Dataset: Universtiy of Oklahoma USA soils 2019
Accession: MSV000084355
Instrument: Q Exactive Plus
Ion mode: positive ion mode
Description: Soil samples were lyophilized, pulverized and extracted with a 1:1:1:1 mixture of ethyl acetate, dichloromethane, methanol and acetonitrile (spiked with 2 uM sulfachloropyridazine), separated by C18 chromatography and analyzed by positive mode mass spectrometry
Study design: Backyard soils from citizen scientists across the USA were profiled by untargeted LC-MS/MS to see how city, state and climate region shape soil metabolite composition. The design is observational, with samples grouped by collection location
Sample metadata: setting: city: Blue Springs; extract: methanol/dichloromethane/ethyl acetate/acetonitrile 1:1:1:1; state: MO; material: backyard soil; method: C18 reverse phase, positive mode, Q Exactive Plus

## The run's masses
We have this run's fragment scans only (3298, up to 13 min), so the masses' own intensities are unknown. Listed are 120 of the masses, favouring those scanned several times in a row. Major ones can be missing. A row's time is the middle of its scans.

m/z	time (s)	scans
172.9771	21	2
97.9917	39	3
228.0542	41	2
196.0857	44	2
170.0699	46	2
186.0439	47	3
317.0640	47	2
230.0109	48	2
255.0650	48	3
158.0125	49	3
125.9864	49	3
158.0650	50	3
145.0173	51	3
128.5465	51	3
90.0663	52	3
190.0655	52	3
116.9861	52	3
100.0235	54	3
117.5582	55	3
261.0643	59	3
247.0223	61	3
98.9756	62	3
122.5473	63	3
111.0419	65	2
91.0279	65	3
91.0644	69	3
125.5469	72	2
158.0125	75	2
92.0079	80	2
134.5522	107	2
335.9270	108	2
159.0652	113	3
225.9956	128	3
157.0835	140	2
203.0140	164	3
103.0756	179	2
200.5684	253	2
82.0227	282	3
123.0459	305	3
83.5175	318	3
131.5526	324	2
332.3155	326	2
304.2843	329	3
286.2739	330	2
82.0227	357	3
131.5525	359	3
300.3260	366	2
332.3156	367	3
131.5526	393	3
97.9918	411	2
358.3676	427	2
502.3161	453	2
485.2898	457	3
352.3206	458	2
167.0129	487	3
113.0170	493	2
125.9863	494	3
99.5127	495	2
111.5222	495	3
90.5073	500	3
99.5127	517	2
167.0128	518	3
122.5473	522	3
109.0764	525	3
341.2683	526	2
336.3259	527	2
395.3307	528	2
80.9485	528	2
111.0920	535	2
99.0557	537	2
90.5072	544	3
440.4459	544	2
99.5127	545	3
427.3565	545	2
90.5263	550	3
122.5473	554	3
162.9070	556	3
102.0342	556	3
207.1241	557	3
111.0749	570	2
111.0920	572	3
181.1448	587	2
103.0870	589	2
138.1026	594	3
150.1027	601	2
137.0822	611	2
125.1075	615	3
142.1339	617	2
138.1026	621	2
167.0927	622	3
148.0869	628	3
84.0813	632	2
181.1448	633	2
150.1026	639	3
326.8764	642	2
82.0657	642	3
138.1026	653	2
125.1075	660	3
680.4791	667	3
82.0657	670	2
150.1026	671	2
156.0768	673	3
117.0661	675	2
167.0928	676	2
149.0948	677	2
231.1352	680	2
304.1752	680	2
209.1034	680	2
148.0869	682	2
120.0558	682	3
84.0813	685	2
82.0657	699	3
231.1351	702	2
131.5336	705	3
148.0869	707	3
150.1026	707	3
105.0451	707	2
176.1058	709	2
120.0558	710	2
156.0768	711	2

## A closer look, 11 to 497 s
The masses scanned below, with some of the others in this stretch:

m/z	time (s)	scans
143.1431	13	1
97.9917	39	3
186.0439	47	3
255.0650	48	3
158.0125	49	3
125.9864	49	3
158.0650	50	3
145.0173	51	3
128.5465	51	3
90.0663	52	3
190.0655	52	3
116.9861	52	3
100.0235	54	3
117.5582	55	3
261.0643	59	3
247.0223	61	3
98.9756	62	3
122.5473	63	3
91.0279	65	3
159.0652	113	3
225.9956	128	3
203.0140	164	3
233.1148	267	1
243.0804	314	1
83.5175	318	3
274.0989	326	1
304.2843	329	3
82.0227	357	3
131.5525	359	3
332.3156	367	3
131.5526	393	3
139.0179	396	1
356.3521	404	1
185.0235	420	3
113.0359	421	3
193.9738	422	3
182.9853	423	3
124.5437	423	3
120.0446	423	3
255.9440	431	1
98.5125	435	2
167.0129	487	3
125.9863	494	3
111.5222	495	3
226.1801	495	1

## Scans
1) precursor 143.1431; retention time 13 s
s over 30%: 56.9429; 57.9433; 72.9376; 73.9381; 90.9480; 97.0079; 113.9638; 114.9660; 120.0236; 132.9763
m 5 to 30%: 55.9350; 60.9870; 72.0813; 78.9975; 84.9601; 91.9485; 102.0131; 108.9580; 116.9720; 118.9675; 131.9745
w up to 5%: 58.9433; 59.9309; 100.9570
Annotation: Ion formula probably C9H19O+. This spectrum alone may not be enough to confirm it. Some main peaks are unassigned, so the spectrum may be mixed.

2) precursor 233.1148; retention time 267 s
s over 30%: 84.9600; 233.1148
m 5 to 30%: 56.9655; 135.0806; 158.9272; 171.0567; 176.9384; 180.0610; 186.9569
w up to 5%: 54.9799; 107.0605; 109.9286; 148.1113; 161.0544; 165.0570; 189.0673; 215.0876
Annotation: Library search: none. No confident formula. Low-mass fragments fit 135.0806 C9H11O+.

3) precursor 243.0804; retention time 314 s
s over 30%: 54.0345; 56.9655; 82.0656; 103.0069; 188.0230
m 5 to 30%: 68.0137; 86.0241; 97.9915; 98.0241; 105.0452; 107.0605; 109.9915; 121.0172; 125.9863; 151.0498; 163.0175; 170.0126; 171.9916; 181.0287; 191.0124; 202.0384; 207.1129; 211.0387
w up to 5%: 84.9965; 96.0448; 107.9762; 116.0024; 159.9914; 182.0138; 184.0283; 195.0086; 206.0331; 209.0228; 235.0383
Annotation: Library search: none. No confident formula. Low-mass fragments fit 107.0605 C6H7N2+, 105.0452 C6H5N2+, 98.0241 C4H4NO2+, 86.0241 C3H4NO2+, 82.0656 C5H8N+, 68.0137 C3H2NO+, 54.0345 C3H4N+.

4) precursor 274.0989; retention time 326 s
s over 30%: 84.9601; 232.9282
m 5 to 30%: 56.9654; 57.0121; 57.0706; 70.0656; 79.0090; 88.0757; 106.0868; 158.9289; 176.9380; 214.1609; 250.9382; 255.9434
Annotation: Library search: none. No confident formula. Low-mass fragments fit 70.0656 C4H8N+, 57.0706 C4H9+. Possible markers: 70.0656 (proline immonium).

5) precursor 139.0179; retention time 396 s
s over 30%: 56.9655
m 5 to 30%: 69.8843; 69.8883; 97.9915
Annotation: Likely inorganic or metal-containing ion. Estimated probability 0.65.

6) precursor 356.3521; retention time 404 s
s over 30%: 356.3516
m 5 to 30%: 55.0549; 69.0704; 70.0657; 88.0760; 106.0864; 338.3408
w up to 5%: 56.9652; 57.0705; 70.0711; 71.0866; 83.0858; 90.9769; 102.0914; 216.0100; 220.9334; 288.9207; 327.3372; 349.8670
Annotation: [M+H]+ of C22H45NO2; probably n-oleyldiethanolamine, CCCCCCCCC=CCCCCCCCCN(CCO)CCO or a near isomer. Estimated probability 0.71.
Assigned peaks: 55.0549 = C4H7+ | 57.0705 = C4H9+ | 69.0704 = C5H9+ | 70.0657 = C4H8N+ | 71.0866 = C5H11+ | 83.0858 = C6H11+ | 88.0760 = C4H10NO+ | 102.0914 = C5H12NO+ | 106.0864 = C4H12NO2+ | 356.3516 = precursor

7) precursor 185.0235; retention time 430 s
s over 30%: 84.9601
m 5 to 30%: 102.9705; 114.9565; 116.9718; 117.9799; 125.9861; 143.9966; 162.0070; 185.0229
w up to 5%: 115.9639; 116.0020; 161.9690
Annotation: Probably not a sample metabolite as such: calcium adduct ion, CaC5H9N2O3+. Estimated probability 0.93.

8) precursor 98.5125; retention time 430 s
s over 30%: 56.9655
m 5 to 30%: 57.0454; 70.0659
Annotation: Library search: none. No confident formula.

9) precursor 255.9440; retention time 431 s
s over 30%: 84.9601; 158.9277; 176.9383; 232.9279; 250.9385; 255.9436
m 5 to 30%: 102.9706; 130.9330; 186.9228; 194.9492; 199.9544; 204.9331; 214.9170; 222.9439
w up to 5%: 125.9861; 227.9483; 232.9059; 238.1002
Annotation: Likely inorganic or metal-containing ion. Estimated probability 0.80.

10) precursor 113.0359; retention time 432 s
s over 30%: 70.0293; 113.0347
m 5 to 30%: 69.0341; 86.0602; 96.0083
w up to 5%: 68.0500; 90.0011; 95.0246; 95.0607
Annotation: [M+H]+ of C4H4N2O2; best candidate, uncertain: Uracil, O=c1cc[nH]c(=O)[nH]1. Estimated probability 0.52.
Assigned peaks: 70.0293 = C3H4NO+ loss of HNCO | 95.0246 = C4H3N2O+ loss of H2O | 96.0083 = C4H2NO2+ loss of NH3 | 113.0347 = precursor
Candidates for C4H4N2O2 [M+H]+, with the chance of each: Uracil, O=c1cc[nH]c(=O)[nH]1 (52%) | something else (48%)

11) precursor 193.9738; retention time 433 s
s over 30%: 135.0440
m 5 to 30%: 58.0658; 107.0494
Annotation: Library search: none. No confident formula.

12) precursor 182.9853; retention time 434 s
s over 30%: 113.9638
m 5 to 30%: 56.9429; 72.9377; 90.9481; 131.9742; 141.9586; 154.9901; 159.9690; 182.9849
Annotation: Likely inorganic or metal-containing ion. Estimated probability 0.80.

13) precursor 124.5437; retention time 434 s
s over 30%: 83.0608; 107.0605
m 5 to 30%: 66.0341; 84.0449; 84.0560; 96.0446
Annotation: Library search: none. No confident formula.

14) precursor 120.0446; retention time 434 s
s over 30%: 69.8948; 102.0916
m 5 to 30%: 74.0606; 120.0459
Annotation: Ion formula probably C7H6NO+. May be an in-source fragment.

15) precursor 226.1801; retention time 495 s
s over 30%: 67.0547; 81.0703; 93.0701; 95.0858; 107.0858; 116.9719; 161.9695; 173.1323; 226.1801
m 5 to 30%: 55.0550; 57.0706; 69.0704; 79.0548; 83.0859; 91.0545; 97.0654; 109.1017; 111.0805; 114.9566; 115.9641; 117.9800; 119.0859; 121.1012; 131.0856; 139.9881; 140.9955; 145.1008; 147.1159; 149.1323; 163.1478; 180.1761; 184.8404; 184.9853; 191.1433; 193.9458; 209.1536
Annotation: Composition C13H24NO2+; not identified further. A better scan would help confirm this. Estimated probability 0.98.
Assigned peaks: 55.0550 = C4H7+ | 57.0706 = C4H9+ | 67.0547 = C5H7+ | 69.0704 = C5H9+ | 79.0548 = C6H7+ | 81.0703 = C6H9+ | 83.0859 = C6H11+ | 91.0545 = C7H7+ | 93.0701 = C7H9+ | 95.0858 = C7H11+ | 97.0654 = C6H9O+ | 107.0858 = C8H11+ | 109.1017 = C8H13+ | 111.0805 = C7H11O+ | 119.0859 = C9H11+ | 121.1012 = C9H13+ | 131.0856 = C10H11+ | 145.1008 = C11H13+ | 149.1323 = C11H17+ loss of C2H7NO2 | 163.1478 = C12H19+ loss of CH5NO2 | 173.1323 = C13H17+ loss of 2 H2O + NH3 | 180.1761 = C12H22N+ loss of CH2O2 | 191.1433 = C13H19O+ loss of H2O + NH3 | 209.1536 = C13H21O2+ loss of NH3 | 226.1801 = precursor

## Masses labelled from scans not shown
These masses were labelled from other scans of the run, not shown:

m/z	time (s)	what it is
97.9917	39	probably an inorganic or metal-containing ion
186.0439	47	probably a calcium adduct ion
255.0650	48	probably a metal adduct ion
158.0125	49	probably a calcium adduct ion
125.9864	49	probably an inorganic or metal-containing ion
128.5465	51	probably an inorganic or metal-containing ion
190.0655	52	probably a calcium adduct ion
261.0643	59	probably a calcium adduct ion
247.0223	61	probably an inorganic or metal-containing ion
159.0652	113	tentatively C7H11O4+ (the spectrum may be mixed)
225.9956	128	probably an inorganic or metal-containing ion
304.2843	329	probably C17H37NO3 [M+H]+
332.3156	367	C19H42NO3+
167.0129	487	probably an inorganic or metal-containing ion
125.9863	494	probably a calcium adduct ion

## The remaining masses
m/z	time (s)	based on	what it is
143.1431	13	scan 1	tentatively C9H19O+ (the spectrum may be mixed)
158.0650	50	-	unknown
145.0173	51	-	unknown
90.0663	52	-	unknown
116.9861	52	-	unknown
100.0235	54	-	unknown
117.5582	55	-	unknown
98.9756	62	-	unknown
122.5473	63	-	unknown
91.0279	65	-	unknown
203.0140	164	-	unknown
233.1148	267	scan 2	unknown
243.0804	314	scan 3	unknown
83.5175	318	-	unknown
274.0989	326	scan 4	unknown
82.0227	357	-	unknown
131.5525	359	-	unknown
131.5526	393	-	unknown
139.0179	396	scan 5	probably an inorganic or metal-containing ion
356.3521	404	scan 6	likely n-oleyldiethanolamine or an isomer, C22H45NO2 [M+H]+, usually a lab contaminant
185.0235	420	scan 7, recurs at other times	probably a calcium adduct ion (perhaps background, or a peak's tail)
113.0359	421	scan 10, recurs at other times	tentatively Uracil, C4H4N2O2 [M+H]+ (perhaps background, or a peak's tail)
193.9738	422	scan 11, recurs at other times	unknown (perhaps background, or a peak's tail)
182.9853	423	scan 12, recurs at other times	probably an inorganic or metal-containing ion (perhaps background, or a peak's tail)
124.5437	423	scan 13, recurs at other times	unknown (perhaps background, or a peak's tail)
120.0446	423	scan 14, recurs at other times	tentatively C7H6NO+ (perhaps background, or a peak's tail)
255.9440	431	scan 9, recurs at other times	probably an inorganic or metal-containing ion (perhaps background, or a peak's tail)
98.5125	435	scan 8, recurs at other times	unknown (perhaps background, or a peak's tail)
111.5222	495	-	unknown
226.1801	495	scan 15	probably C13H24NO2+